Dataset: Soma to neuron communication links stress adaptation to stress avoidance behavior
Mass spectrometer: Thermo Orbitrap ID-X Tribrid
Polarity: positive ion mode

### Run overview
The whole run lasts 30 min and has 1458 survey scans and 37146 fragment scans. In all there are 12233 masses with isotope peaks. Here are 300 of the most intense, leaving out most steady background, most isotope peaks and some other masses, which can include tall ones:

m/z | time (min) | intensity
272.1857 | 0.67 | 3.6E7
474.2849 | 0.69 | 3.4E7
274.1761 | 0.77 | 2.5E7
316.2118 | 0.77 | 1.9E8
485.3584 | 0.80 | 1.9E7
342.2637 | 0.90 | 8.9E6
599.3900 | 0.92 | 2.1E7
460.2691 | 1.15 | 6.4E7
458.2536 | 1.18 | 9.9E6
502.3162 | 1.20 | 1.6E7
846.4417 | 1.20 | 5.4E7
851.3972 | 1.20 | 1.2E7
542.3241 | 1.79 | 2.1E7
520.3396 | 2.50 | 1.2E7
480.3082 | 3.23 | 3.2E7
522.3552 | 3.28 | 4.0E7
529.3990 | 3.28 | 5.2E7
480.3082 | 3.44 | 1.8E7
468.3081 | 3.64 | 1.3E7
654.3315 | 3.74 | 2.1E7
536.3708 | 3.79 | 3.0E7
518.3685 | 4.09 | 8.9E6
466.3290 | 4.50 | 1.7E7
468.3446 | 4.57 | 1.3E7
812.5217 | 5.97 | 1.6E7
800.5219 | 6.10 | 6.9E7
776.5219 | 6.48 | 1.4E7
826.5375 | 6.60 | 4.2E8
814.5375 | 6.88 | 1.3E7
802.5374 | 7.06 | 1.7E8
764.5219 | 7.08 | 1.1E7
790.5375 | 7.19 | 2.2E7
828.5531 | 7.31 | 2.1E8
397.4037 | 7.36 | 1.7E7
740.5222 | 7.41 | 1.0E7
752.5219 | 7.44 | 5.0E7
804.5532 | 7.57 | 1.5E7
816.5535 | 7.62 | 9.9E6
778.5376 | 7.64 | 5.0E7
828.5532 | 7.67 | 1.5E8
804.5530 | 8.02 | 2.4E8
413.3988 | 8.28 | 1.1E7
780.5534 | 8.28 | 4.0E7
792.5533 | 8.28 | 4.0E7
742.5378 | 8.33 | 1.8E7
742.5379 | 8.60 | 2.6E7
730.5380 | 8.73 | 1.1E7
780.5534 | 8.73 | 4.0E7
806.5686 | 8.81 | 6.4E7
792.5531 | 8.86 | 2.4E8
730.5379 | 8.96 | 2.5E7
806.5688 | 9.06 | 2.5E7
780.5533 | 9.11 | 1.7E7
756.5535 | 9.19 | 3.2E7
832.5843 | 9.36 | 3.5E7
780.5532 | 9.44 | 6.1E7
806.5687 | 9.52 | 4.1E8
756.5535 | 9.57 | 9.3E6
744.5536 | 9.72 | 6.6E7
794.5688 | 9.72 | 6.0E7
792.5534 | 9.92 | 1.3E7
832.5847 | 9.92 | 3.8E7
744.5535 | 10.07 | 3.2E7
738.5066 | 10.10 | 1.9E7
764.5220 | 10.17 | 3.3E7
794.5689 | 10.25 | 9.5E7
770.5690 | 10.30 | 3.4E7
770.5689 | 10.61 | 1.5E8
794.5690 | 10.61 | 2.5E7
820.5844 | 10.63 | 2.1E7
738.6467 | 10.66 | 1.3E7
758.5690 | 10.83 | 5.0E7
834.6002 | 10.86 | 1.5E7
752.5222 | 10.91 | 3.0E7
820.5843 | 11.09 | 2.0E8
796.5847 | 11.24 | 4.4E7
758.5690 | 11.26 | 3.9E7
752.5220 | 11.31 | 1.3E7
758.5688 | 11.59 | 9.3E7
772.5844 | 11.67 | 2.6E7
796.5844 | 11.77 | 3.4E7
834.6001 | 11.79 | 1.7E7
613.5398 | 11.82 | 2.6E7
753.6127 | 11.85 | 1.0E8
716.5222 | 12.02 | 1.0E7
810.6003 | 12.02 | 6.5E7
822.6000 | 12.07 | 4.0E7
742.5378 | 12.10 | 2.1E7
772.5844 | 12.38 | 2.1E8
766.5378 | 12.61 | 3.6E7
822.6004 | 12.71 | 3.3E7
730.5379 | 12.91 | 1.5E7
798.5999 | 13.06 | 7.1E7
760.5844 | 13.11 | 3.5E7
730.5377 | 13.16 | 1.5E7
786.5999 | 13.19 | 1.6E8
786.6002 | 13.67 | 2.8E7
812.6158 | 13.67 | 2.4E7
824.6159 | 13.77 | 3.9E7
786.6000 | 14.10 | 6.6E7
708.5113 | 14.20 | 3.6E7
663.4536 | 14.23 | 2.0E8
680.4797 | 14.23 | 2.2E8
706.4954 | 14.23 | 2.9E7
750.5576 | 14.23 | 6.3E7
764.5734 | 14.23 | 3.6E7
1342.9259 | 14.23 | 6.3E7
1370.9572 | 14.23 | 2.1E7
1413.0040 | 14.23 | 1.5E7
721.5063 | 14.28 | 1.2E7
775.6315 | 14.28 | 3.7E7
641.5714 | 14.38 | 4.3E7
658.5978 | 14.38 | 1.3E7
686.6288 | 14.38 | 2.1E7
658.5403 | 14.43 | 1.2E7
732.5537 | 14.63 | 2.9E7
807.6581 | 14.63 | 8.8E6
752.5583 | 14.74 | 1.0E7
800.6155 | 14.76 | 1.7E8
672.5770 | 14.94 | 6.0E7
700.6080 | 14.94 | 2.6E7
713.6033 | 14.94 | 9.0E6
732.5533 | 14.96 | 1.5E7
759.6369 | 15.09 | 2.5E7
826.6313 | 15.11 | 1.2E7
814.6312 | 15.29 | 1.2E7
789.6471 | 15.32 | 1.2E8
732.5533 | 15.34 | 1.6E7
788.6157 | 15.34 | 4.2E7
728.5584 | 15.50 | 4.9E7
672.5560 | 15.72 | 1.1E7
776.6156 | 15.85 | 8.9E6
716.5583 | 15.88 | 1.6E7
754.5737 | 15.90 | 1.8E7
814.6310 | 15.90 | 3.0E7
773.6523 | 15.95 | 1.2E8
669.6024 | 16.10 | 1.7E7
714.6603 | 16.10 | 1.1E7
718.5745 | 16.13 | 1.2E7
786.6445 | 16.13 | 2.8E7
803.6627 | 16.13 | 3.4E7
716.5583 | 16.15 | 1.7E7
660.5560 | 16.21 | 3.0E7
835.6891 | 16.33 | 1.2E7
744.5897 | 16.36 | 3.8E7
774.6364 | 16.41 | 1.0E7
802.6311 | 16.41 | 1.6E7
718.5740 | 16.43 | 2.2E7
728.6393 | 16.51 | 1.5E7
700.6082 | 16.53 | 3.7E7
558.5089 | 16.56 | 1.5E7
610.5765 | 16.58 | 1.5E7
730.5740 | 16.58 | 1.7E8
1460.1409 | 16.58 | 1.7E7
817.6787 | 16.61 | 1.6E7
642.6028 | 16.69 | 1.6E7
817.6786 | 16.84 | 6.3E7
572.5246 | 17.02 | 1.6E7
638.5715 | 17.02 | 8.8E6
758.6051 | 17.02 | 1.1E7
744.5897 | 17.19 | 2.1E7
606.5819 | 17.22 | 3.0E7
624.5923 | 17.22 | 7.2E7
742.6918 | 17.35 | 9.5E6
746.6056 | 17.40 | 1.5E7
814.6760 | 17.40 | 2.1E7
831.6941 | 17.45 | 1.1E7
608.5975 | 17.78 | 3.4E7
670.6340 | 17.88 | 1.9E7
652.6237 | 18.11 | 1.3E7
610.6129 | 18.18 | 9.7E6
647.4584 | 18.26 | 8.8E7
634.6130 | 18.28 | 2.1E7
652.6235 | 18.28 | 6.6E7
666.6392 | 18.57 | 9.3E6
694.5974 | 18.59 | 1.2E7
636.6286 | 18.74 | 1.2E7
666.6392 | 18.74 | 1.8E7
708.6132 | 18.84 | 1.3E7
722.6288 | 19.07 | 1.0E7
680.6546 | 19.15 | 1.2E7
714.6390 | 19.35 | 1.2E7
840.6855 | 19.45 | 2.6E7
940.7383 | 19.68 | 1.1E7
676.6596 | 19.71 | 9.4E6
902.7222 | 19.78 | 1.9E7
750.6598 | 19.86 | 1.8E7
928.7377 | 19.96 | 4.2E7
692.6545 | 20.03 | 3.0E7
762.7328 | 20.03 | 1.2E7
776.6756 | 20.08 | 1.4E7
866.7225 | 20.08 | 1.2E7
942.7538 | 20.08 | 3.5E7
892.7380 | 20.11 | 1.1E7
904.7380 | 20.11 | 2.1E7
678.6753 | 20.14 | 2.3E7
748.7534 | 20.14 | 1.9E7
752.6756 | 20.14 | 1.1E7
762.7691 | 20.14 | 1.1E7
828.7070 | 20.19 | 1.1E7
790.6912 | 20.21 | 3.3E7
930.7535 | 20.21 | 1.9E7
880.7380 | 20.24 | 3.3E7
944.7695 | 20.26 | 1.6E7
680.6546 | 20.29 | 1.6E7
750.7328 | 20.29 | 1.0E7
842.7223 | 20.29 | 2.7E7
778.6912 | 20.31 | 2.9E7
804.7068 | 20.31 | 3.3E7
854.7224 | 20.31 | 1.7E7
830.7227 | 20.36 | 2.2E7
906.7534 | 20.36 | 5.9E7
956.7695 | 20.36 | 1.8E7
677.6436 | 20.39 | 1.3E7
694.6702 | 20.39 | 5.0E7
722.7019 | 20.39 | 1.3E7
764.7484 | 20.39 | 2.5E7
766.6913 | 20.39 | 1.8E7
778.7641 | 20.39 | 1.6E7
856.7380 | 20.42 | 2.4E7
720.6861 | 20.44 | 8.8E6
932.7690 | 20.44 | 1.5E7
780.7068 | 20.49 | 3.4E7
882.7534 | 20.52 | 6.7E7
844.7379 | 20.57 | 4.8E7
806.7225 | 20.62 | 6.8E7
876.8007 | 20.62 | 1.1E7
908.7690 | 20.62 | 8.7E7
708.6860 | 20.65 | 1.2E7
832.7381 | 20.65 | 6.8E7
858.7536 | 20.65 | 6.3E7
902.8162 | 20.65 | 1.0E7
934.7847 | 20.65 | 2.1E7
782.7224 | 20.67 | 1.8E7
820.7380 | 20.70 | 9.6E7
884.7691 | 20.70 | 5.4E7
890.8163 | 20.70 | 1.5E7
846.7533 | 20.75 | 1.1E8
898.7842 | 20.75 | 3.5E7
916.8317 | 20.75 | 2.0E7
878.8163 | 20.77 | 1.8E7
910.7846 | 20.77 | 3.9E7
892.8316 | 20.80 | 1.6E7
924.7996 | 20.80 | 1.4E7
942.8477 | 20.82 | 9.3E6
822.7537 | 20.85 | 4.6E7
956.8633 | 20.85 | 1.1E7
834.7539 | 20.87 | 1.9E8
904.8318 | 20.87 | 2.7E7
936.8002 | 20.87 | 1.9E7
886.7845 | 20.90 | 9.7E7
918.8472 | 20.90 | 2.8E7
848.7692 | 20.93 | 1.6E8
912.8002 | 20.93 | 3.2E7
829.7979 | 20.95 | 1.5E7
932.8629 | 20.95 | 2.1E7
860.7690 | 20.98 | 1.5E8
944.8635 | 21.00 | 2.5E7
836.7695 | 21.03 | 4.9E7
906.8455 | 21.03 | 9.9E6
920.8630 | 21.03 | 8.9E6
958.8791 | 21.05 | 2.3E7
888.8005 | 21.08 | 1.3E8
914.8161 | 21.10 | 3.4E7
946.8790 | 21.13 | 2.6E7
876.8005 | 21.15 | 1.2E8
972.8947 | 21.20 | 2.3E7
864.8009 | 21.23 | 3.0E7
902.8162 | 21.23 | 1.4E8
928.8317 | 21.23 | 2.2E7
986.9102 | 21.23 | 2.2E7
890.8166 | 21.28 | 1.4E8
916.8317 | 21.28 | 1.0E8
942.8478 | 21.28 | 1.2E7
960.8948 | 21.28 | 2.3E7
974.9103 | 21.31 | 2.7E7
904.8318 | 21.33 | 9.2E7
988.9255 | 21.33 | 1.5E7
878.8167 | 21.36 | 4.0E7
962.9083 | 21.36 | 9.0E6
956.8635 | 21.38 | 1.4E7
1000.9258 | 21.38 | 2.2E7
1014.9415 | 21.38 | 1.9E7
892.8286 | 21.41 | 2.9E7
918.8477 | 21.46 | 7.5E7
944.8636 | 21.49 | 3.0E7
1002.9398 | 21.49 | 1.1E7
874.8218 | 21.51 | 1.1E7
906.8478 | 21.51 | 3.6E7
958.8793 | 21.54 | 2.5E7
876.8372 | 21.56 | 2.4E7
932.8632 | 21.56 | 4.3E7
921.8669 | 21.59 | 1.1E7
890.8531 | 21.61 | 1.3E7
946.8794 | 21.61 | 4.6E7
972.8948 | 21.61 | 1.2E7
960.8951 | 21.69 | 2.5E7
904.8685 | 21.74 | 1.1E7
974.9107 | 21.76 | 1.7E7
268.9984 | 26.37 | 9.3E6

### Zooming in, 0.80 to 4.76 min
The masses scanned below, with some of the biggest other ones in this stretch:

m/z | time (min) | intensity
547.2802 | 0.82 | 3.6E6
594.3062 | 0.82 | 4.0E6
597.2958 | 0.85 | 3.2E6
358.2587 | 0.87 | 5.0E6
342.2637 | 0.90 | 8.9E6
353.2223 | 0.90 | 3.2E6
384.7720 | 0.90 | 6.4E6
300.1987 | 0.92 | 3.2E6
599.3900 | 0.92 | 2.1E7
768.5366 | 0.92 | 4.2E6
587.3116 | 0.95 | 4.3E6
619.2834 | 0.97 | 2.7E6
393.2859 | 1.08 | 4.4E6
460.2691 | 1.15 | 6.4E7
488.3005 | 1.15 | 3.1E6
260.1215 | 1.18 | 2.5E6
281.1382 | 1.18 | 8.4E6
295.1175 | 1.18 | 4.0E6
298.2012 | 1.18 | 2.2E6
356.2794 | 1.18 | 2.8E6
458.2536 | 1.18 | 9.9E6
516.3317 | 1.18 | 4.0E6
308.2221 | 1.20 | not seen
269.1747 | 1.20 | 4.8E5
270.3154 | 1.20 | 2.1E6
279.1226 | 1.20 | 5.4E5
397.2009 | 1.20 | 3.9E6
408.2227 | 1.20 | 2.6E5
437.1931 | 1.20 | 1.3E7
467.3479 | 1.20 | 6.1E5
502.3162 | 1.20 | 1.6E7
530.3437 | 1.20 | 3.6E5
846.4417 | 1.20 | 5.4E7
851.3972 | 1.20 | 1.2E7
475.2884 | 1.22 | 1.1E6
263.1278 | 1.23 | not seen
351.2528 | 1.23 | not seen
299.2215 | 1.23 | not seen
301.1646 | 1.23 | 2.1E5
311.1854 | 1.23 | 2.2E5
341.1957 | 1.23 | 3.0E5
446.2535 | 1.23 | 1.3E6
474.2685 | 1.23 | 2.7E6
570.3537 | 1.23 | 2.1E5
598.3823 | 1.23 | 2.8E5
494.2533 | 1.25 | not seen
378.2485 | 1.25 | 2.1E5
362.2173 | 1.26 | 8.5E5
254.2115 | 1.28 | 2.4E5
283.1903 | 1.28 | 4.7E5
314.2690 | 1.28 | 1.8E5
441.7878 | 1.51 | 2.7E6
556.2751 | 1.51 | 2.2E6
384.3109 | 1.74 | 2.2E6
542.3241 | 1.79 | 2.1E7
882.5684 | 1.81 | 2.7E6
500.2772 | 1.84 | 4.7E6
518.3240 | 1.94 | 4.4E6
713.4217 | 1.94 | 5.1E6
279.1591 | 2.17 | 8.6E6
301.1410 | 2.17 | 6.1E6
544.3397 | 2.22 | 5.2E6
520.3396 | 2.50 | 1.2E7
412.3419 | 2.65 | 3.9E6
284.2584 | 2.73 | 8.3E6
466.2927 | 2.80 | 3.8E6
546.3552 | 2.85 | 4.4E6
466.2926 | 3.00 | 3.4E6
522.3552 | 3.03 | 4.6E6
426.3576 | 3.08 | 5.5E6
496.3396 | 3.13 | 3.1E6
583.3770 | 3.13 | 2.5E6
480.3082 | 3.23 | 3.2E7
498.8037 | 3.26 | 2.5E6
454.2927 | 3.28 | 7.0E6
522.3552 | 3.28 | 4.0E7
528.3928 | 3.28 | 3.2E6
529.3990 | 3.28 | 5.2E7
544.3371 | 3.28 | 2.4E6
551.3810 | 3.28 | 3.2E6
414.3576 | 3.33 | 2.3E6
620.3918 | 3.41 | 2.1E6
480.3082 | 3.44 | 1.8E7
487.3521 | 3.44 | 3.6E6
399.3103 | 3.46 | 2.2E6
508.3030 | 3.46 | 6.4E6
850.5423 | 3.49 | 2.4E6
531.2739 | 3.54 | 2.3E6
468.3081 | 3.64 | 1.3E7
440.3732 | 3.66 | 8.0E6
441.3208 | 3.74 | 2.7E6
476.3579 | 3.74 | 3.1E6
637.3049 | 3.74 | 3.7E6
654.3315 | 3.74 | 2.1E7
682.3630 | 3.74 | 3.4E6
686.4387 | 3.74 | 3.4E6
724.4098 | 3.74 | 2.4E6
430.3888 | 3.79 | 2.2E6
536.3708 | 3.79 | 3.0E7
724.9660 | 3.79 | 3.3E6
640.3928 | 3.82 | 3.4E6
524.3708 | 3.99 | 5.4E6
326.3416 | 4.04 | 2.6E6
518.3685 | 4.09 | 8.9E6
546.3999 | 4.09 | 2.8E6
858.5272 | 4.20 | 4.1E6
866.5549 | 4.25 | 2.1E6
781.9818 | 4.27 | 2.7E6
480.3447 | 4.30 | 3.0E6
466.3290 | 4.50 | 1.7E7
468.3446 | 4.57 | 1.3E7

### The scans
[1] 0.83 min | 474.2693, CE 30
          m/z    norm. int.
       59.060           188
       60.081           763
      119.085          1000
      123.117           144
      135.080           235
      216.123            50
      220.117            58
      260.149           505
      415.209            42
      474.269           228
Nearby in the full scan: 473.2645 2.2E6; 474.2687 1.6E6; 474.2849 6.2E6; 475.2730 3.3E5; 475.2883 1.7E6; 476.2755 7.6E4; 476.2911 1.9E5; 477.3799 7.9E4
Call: Ranked ion formulas (unconfirmed): C23H40NO9+, score 0.81. Assuming C23H40NO9+: assigned ions: 260.149 C12H22NO5+, 220.117 C9H18NO5+, 216.123 C10H18NO4+, 135.080 C9H11O+, 123.117 C9H15+, 119.085 C9H11+. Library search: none. The spectrum may be mixed.

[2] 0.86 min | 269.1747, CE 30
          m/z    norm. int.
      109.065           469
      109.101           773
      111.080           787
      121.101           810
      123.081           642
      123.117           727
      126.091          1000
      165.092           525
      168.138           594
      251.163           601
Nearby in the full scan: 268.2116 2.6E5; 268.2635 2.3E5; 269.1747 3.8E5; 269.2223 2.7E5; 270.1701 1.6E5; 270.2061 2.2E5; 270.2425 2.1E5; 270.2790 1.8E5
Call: Tentative composition C15H25O4+. The spectrum may be mixed.
Structure candidates for C15H24O4 [M+H]+, most likely first:
  C=CC1(C)CCC(C(C)C(=O)C=CC(C)(C)OO)O1: 13%
  C=CC1(C)CCC(C(C)C2(O)C=CC(C)(C)OO2)O1: 3%
  none of these: 84%
Peak assignments:
  109.065: C7H9O+ (loss of C8H16O3)
  109.101: C8H13+ (loss of C7H12O4)
  111.080: C7H11O+ (loss of C8H14O3)
  121.101: C9H13+ (loss of C6H12O4)
  123.081: C8H11O+ (loss of C7H14O3)
  123.117: C9H15+ (loss of C6H10O4)
  165.092: C10H13O2+ (loss of C5H12O2)
  251.163: C15H23O3+ (loss of H2O)

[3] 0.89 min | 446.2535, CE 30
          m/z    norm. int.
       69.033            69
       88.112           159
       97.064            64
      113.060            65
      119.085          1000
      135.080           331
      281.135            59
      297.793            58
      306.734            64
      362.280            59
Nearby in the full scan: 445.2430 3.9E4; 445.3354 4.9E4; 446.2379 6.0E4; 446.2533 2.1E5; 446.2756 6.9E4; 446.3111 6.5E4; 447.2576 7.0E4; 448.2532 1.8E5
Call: Likely formula C25H32O6 ([M+NH4]+, ion C25H36NO6+). This scan alone may not settle the call.
Structure candidates for C25H32O6 [M+NH4]+, most likely first:
  Cc1ccc(C2OC(C(O)CO)C3OC(c4ccc(C)c(C)c4)OC(C)C3O2)cc1C: 12%
  Cc1ccc(C2OC3COC(c4ccc(C(C)C)cc4)OC3C(C(O)CO)O2)cc1C: 8%
  Cc1ccc(C2OCC3OC(c4ccc(C(C)C)cc4)OC(C(O)CO)C3O2)cc1C: 5%
  none of these: 75%
Peak assignments:
  69.033: C4H5O+
  97.064: C6H9O+
  113.060: C6H9O2+
  119.085: C9H11+
  135.080: C9H11O+

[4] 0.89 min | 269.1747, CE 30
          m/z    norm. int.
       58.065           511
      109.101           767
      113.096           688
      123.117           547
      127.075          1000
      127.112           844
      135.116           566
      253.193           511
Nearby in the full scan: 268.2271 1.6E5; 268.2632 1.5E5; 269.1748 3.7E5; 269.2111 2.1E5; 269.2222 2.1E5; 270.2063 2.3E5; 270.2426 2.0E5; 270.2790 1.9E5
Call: Tentative composition C15H25O4+. The spectrum may be mixed.
Peak assignments:
  109.101: C8H13+ (loss of C7H12O4)
  113.096: C7H13O+ (loss of C8H12O3)
  123.117: C9H15+ (loss of C6H10O4)
  127.075: C7H11O2+ (loss of C8H14O2)
  127.112: C8H15O+ (loss of C7H10O3)
  135.116: C10H15+ (loss of C5H10O4)

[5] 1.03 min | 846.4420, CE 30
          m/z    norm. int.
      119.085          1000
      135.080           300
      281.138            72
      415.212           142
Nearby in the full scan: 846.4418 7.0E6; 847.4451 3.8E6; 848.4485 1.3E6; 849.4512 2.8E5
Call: Tentative composition C48H64NO12+. Another ion of the same compound would help confirm this.
Peak assignments:
  119.085: C9H11+
  135.080: C9H11O+
  281.138: C15H21O5+
  415.212: C24H31O6+

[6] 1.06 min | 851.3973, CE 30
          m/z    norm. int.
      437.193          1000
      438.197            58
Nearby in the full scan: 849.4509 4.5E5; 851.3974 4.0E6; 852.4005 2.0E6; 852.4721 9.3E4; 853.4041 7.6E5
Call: Tentative composition C48H60NaO12+.
Peak assignments:
  437.193: C24H30NaO6+

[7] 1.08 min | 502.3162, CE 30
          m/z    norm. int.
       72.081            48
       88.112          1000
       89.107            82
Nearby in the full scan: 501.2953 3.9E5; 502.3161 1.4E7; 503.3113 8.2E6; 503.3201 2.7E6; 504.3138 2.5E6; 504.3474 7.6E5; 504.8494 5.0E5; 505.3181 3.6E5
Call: Low-mass fragments fit 89.107 C4H13N2+, 88.112 C5H14N+. No formula scored well. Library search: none.

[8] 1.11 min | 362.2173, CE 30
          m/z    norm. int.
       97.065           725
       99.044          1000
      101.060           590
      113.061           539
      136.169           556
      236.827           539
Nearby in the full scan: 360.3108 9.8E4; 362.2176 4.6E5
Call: Ion formula C17H32NO7+; adduct and structure open.
Structure candidates for C17H28O7 [M+NH4]+, most likely first:
  [6-oxo-6-(2-prop-2-enoyloxyethoxy)hexyl] 6-hydroxyhexanoate, C=CC(=O)OCCOC(=O)CCCCCOC(=O)CCCCCO: 11%
  C=CC(=O)OCCCOC(C1COC(C)(C)O1)C1COC(C)(C)O1: 4%
  none of these: 85%
Peak assignments:
  97.065: C6H9O+
  99.044: C5H7O2+
  101.060: C5H9O2+

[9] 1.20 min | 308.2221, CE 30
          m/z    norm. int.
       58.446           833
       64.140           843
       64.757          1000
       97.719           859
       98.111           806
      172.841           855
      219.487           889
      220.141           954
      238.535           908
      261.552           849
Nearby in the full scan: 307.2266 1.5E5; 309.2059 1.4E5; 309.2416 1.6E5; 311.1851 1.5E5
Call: Tentative composition C18H30NO3+. Another ion of the same compound would help confirm this. Much of the strong signal is not assigned to this ion.

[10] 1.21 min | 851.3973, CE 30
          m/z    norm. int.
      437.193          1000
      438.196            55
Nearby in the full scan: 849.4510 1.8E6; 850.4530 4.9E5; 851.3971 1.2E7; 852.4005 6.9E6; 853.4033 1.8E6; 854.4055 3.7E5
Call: Tentative composition C48H60NaO12+.
Peak assignments:
  437.193: C24H30NaO6+

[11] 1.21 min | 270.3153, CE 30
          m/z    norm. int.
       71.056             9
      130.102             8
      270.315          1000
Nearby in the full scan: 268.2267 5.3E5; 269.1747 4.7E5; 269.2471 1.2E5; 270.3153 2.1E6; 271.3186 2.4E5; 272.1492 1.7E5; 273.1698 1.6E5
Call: Tentative composition C18H40N+. This scan alone may not settle the call.

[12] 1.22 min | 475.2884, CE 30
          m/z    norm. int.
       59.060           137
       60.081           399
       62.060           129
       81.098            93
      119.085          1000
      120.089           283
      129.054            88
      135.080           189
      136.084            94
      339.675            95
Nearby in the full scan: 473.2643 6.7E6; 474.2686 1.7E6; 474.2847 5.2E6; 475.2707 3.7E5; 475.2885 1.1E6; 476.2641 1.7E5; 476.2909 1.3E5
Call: Low-mass fragments fit 135.080 C9H11O+, 129.054 C6H9O3+, 119.085 C9H11+, 62.060 C2H8NO+, 60.081 C3H10N+, 59.060 C2H7N2+. No formula scored well. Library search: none.

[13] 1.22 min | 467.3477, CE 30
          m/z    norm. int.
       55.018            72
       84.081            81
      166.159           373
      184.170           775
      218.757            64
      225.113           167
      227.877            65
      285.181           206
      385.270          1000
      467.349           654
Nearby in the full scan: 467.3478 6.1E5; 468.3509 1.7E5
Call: Ranked ion formulas (unconfirmed): C26H47N2O5+, score 0.85. Assuming C26H47N2O5+: fragment formulas: 385.270 C20H37N2O5+, 285.181 C14H25N2O4+, 184.170 C11H22NO+, 166.159 C11H20N+, 84.081 C5H10N+, 55.018 C3H3O+. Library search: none.

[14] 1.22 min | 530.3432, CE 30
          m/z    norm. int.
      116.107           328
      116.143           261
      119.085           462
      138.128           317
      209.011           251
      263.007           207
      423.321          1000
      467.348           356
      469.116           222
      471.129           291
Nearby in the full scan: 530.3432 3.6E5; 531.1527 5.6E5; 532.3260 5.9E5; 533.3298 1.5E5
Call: Low-mass fragments fit 119.085 C9H11+, 116.143 C7H18N+, 116.107 C6H14NO+. No formula scored well. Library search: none.

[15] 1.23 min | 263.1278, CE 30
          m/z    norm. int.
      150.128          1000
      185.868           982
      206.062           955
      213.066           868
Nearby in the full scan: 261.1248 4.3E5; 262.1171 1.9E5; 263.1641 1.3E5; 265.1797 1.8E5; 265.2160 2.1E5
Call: Tentative composition C15H19O4+. This scan alone may not settle the call. Much of the strong signal is not assigned to this ion.

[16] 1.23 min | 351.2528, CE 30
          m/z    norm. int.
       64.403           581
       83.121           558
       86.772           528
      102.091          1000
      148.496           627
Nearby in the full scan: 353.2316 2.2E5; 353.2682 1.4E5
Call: Tentative composition C21H35O4+. This scan alone may not settle the call. Much of the strong signal is not assigned to this ion.

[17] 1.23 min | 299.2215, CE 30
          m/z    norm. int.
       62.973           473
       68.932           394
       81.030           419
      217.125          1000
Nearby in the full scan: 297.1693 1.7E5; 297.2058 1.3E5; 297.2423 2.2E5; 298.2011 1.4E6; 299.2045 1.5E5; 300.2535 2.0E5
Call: Tentative composition C17H31O4+. Another ion of the same compound would help confirm this. Much of the strong signal is not assigned to this ion.

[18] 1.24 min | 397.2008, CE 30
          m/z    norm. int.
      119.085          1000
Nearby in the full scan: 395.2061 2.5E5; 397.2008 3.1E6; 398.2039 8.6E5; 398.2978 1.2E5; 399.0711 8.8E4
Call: Ion formula C24H29O5+; adduct and structure open.
Structure candidates for C24H30O6 [M+H-H2O]+, most likely first:
  Dimethyldibenzylidene sorbitol, Cc1ccc(C2OC3COC(c4ccc(C)c(C)c4)OC3C(C(O)CO)O2)cc1C: 21%
  Cc1ccc(C)c(C2OC3COC(c4cc(C)ccc4C)OC3C(C(O)CO)O2)c1: 7%
  none of these: 72%
Peak assignments:
  119.085: C9H11+

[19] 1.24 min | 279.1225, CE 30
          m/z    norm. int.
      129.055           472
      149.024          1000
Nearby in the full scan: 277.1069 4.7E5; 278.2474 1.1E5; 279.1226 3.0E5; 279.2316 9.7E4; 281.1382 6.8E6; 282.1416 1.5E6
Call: Ion formula C15H19O5+; adduct and structure open. This scan alone may not settle the call.

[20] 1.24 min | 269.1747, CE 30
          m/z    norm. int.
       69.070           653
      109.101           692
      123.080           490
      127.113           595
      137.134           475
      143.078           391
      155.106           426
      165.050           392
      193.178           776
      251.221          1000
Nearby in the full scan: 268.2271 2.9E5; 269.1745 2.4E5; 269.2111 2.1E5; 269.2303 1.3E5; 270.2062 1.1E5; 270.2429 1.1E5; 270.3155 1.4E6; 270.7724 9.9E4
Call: Tentative composition C15H25O4+. This scan alone may not settle the call. Much of the strong signal is not assigned to this ion. The spectrum may be mixed.

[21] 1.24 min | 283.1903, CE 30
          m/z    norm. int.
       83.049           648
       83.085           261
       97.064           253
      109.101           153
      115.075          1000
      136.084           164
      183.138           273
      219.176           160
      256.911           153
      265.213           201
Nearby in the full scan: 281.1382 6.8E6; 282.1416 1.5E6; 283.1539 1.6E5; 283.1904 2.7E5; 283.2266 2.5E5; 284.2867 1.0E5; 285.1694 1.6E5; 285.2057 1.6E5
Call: Ion formula C16H27O4+; adduct and structure open.
Peak assignments:
  83.049: C5H7O+
  83.085: C6H11+
  97.064: C6H9O+ (loss of C10H18O3)
  109.101: C8H13+ (loss of C8H14O4)
  115.075: C6H11O2+ (loss of C10H16O2)
  183.138: C11H19O2+ (loss of C5H8O2)

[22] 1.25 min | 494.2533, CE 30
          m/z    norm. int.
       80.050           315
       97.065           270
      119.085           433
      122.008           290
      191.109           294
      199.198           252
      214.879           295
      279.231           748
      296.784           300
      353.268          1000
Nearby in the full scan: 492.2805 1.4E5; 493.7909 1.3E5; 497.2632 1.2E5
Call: Low-mass fragments fit 119.085 C9H11+, 97.065 C6H9O+, 80.050 C5H6N+. No formula scored well. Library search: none.

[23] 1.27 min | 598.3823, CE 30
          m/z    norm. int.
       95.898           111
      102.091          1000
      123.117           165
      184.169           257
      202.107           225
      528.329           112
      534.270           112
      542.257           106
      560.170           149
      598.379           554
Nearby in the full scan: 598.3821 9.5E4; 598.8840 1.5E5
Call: Low-mass fragments fit 123.117 C9H15+, 102.091 C5H12NO+. Ranked ion formulas (unconfirmed): C32H53N3NaO6+, score 0.17. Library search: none. The spectrum may be mixed.

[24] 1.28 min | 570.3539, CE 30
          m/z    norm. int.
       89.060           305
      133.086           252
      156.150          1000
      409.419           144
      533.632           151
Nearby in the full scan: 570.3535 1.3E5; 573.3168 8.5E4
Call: Low-mass fragments fit 133.086 C6H13O3+, 89.060 C4H9O2+. No formula scored well. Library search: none.

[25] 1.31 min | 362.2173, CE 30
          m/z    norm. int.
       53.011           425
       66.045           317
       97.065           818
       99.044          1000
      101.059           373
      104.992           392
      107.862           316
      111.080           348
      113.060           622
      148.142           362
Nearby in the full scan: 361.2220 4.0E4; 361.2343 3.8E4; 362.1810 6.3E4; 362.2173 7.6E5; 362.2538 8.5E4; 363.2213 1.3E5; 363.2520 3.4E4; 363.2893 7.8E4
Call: Ion formula C17H32NO7+; adduct and structure open.
Peak assignments:
  97.065: C6H9O+
  99.044: C5H7O2+
  101.059: C5H9O2+
  111.080: C7H11O+
  113.060: C6H9O2+

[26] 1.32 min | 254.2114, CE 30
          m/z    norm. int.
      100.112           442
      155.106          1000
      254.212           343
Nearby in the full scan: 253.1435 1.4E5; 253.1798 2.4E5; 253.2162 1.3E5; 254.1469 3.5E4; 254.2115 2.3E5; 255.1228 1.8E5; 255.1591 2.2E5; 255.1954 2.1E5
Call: Ion formula C15H28NO2+; adduct and structure open.
Peak assignments:
  100.112: C6H14N+ (loss of C9H14O2)
  155.106: C9H15O2+ (loss of C6H13N)
  254.212: C15H28NO2+ precursor

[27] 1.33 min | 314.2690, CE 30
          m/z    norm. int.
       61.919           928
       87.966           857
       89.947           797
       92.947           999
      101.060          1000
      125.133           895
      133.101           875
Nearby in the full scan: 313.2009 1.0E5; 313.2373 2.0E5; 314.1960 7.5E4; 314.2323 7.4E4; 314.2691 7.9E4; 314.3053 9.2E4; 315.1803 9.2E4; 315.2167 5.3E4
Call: Ion formula C18H36NO3+; adduct and structure open. Much of the strong signal is not assigned to this ion. The spectrum may be mixed.

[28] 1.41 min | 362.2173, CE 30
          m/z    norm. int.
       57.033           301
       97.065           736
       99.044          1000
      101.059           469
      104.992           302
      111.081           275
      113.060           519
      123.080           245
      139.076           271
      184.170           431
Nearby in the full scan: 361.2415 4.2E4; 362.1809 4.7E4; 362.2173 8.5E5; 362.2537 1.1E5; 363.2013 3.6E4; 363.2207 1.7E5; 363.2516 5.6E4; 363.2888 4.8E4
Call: Ion formula C17H32NO7+; adduct and structure open.
Peak assignments:
  57.033: C3H5O+
  97.065: C6H9O+
  99.044: C5H7O2+
  101.059: C5H9O2+
  111.081: C7H11O+
  113.060: C6H9O2+
  123.080: C8H11O+
  184.170: C11H22NO+ (loss of C6H10O6)

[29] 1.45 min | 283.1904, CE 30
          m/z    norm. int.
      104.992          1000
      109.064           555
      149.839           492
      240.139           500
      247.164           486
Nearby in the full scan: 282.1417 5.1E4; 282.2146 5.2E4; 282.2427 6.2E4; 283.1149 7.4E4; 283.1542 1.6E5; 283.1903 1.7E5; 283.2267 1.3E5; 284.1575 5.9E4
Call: Tentative composition C16H27O4+. This scan alone may not settle the call. Much of the strong signal is not assigned to this ion. The spectrum may be mixed.

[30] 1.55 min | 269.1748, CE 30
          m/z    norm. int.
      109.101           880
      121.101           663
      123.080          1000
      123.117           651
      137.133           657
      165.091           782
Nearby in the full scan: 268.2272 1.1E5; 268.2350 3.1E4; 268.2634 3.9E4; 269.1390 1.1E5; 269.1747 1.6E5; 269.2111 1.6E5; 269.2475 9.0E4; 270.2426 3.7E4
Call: Ion formula C15H25O4+; adduct and structure open.
Peak assignments:
  109.101: C8H13+ (loss of C7H12O4)
  121.101: C9H13+ (loss of C6H12O4)
  123.080: C8H11O+ (loss of C7H14O3)
  123.117: C9H15+ (loss of C6H10O4)
  137.133: C10H17+ (loss of C5H8O4)
  165.091: C10H13O2+ (loss of C5H12O2)

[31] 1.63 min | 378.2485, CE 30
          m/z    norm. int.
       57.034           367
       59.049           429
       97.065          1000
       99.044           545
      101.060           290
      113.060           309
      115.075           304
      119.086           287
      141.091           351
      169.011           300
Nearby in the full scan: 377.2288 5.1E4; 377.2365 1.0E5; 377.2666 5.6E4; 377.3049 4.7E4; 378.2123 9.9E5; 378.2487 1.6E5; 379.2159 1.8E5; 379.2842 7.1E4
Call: Tentative composition C18H36NO7+. The spectrum may be mixed.
Peak assignments:
  57.034: C3H5O+
  59.049: C3H7O+
  97.065: C6H9O+
  99.044: C5H7O2+
  101.060: C5H9O2+
  113.060: C6H9O2+
  115.075: C6H11O2+
  119.086: C9H11+
  141.091: C8H13O2+

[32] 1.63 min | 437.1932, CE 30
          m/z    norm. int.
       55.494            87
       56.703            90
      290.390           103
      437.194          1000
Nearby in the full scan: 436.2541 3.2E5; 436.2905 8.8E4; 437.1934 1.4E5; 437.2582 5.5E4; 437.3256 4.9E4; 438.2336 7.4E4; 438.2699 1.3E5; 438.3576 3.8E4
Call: This mass peaks at the same time as that of scan 6, which has this ion among its fragments, so it may be a piece formed before the scan. Without that clue: Tentative composition C24H30NaO6+. This scan alone may not settle the call. The spectrum may be mixed.

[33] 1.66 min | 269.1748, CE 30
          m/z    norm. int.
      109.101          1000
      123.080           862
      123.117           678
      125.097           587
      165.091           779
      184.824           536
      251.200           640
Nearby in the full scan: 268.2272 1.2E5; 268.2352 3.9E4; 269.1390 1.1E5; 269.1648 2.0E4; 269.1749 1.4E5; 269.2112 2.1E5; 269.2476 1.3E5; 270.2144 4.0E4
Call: Ion formula C15H25O4+; adduct and structure open.
Peak assignments:
  109.101: C8H13+ (loss of C7H12O4)
  123.080: C8H11O+ (loss of C7H14O3)
  123.117: C9H15+ (loss of C6H10O4)
  125.097: C8H13O+ (loss of C7H12O3)
  165.091: C10H13O2+ (loss of C5H12O2)

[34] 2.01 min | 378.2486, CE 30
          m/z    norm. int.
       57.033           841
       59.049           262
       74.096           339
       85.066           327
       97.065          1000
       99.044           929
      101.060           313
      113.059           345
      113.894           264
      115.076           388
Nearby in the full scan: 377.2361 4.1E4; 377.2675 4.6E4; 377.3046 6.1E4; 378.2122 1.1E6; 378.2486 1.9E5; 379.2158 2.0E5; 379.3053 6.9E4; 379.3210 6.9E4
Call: Ion formula C18H36NO7+; adduct and structure open.
Peak assignments:
  57.033: C3H5O+
  59.049: C3H7O+
  85.066: C5H9O+
  97.065: C6H9O+
  99.044: C5H7O2+
  101.060: C5H9O2+
  113.059: C6H9O2+
  115.076: C6H11O2+

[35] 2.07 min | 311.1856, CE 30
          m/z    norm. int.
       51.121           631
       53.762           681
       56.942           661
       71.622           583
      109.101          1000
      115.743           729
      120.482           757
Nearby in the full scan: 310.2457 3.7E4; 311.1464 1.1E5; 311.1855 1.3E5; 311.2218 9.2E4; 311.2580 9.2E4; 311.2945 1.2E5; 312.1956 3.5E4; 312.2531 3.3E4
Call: Tentative composition C17H27O5+. This scan alone may not settle the call. Much of the strong signal is not assigned to this ion. The spectrum may be mixed.

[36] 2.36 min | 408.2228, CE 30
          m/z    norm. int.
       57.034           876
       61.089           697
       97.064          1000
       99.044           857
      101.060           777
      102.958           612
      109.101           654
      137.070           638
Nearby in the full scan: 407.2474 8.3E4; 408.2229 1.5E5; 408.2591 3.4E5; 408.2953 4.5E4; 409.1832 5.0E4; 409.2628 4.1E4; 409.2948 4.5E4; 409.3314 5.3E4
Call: Tentative composition C18H34NO9+. Another ion of the same compound would help confirm this. The spectrum may be mixed.
Peak assignments:
  57.034: C3H5O+
  97.064: C6H9O+
  99.044: C5H7O2+
  101.060: C5H9O2+
  109.101: C8H13+

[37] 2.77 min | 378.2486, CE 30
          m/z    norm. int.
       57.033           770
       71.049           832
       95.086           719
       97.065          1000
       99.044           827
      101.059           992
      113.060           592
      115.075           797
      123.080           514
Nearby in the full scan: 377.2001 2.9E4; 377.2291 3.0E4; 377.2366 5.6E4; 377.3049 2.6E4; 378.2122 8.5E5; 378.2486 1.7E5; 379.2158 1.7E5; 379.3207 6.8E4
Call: Likely formula C18H32O7 ([M+NH4]+, ion C18H36NO7+). The spectrum may be mixed.
Peak assignments:
  57.033: C3H5O+
  71.049: C4H7O+
  95.086: C7H11+
  97.065: C6H9O+
  99.044: C5H7O2+
  101.059: C5H9O2+
  113.060: C6H9O2+
  115.075: C6H11O2+
  123.080: C8H11O+

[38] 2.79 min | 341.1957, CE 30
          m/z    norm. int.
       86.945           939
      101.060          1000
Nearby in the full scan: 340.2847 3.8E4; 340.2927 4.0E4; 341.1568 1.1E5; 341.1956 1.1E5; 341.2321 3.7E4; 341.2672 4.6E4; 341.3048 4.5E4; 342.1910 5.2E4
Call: Tentative composition C18H29O6+. This scan alone may not settle the call. The spectrum may be mixed.
Peak assignments:
  101.060: C5H9O2+

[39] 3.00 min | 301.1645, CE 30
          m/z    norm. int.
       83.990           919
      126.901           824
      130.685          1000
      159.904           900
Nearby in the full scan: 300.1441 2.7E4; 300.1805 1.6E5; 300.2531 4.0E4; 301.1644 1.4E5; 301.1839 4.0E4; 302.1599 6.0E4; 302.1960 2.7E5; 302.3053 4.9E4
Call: Ion formula C15H25O6+; adduct and structure open. Another ion of the same compound would help confirm this. Much of the strong signal is not assigned to this ion.

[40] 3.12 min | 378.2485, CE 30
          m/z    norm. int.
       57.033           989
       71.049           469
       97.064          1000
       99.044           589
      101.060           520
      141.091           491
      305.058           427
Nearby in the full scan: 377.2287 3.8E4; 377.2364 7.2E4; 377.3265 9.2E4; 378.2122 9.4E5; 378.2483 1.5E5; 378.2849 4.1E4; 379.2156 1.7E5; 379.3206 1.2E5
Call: Ion formula C18H36NO7+; adduct and structure open.
Peak assignments:
  57.033: C3H5O+
  71.049: C4H7O+
  97.064: C6H9O+
  99.044: C5H7O2+
  101.060: C5H9O2+
  141.091: C8H13O2+

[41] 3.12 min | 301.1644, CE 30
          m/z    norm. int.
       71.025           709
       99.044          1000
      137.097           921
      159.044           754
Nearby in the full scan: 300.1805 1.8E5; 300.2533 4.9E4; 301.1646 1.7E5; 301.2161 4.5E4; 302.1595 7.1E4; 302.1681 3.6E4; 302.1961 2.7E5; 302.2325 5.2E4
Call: Ion formula C15H25O6+; adduct and structure open. Another ion of the same compound would help confirm this.
Peak assignments:
  99.044: C5H7O2+
  159.044: C10H7O2+

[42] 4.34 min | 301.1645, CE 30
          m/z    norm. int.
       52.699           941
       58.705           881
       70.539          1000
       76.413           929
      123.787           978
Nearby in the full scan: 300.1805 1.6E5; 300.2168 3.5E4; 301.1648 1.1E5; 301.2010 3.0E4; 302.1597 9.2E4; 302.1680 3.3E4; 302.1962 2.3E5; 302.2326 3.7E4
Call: Ion formula C15H25O6+; adduct and structure open. Another ion of the same compound would help confirm this. Much of the strong signal is not assigned to this ion.

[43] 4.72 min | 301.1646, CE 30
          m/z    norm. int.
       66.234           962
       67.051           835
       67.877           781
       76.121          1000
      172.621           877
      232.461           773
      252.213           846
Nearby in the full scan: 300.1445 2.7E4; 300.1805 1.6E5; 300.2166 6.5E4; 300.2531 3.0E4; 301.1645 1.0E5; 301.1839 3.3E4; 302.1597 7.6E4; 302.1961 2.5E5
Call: Tentative composition C15H25O6+. Another ion of the same compound would help confirm this. Much of the strong signal is not assigned to this ion.

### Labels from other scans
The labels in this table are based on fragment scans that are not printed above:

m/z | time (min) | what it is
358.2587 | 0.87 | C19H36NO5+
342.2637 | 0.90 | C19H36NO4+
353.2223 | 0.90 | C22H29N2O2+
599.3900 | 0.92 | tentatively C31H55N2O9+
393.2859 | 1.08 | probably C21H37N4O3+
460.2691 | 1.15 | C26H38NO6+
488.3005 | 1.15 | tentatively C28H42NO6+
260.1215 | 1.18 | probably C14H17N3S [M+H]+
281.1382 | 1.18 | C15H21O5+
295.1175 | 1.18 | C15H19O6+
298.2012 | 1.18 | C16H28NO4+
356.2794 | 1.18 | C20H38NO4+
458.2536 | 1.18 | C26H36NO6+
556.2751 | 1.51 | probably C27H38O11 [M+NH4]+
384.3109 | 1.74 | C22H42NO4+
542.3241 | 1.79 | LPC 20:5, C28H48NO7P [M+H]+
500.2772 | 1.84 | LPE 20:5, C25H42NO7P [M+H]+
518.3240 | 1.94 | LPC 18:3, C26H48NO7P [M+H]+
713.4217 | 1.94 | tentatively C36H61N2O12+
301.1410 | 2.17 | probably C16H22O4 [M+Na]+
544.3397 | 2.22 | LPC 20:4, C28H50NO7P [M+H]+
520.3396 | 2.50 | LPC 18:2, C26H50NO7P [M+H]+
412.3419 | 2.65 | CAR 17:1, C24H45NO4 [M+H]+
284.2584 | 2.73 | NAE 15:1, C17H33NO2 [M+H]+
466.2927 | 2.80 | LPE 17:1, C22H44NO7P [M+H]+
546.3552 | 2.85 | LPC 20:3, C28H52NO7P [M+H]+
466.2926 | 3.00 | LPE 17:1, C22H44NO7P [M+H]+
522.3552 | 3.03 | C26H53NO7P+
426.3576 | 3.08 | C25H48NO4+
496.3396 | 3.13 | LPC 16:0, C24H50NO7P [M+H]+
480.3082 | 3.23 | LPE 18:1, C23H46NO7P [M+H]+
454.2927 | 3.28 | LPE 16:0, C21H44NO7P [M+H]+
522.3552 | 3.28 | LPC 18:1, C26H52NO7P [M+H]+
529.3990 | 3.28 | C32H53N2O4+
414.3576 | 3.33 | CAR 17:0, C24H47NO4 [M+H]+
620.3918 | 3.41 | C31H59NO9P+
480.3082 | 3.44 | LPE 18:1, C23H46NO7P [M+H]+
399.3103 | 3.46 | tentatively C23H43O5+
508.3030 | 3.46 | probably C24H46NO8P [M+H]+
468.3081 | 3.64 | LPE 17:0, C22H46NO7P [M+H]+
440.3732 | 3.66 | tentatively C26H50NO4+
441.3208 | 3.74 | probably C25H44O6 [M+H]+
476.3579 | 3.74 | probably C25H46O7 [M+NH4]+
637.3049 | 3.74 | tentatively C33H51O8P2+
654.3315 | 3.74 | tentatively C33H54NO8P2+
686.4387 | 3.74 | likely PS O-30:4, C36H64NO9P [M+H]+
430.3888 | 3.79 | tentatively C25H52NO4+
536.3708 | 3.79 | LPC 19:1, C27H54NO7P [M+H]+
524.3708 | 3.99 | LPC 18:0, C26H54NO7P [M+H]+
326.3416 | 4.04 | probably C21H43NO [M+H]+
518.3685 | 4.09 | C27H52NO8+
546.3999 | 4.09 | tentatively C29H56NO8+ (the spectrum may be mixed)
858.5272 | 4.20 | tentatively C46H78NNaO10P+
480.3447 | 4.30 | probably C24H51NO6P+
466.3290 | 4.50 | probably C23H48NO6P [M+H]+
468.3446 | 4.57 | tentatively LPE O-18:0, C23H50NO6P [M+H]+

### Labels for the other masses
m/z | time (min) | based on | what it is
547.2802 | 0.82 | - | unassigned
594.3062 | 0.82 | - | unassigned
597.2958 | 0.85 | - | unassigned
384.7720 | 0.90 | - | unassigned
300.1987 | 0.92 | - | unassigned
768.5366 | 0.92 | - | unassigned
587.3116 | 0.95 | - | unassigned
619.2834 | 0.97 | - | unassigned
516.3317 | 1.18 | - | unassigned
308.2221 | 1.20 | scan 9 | tentatively C18H30NO3+ (the spectrum may be mixed) (not in the survey scan, so doubtful)
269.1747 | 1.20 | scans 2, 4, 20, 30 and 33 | tentatively C15H25O4+ (the spectrum may be mixed)
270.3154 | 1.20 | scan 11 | tentatively C18H40N+
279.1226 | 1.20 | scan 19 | probably C15H19O5+
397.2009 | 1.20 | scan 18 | C24H29O5+
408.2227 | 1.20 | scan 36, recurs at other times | tentatively C18H34NO9+ (the spectrum may be mixed) (perhaps background, or a peak's tail)
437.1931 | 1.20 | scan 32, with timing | C24H30NaO6+, probably an in-source fragment of the molecule that gives 851.3972 (tentatively C48H60NaO12+)
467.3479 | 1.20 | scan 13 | unassigned
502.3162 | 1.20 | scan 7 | unassigned
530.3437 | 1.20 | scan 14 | unassigned
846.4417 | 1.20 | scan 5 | tentatively C48H64NO12+
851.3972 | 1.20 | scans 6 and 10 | tentatively C48H60NaO12+
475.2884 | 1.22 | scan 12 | unassigned
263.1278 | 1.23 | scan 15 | tentatively C15H19O4+ (the spectrum may be mixed) (not in the survey scan, so doubtful)
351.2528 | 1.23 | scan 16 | tentatively C21H35O4+ (the spectrum may be mixed) (not in the survey scan, so doubtful)
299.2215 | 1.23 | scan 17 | tentatively C17H31O4+ (the spectrum may be mixed) (not in the survey scan, so doubtful)
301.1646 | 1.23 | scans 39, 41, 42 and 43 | probably C15H25O6+ (the spectrum may be mixed)
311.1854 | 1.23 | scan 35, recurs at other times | tentatively C17H27O5+ (the spectrum may be mixed) (perhaps background, or a peak's tail)
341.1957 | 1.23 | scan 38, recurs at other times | tentatively C18H29O6+ (the spectrum may be mixed) (perhaps background, or a peak's tail)
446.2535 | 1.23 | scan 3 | probably C25H32O6 [M+NH4]+
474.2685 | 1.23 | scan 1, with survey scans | probably an isotope peak of 473.2644
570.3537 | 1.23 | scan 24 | unassigned
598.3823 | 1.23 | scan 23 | unassigned
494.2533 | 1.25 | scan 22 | unassigned
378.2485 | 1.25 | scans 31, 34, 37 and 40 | probably C18H32O7 [M+NH4]+ (the spectrum may be mixed)
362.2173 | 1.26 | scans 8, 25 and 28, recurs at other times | C17H32NO7+ (perhaps background, or a peak's tail)
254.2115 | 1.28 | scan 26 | C15H28NO2+
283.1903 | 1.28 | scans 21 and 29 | C16H27O4+
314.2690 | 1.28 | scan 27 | probably C18H36NO3+ (the spectrum may be mixed)
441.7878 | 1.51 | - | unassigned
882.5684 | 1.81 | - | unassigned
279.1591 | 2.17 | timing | probably [M+H]+ of the molecule that gives 301.1410 (C16H22O4)
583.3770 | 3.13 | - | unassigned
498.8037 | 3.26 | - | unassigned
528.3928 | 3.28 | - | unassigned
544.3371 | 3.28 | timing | probably [M+Na]+ of the molecule that gives 522.3552 (LPC 18:1)
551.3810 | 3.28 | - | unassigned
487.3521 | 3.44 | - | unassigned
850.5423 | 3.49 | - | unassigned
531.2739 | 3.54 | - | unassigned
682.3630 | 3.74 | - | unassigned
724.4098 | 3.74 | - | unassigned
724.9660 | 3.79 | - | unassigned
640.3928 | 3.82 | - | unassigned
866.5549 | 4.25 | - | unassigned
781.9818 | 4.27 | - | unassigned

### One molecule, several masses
- At 2.17 min, 2 masses probably come from one molecule, C16H22O4: 301.1410 [M+Na]+ and 279.1591 [M+H]+.
- At 3.28 min, 2 masses probably come from one molecule, LPC 18:1 (C26H52NO7P): 522.3552 [M+H]+ and 544.3371 [M+Na]+.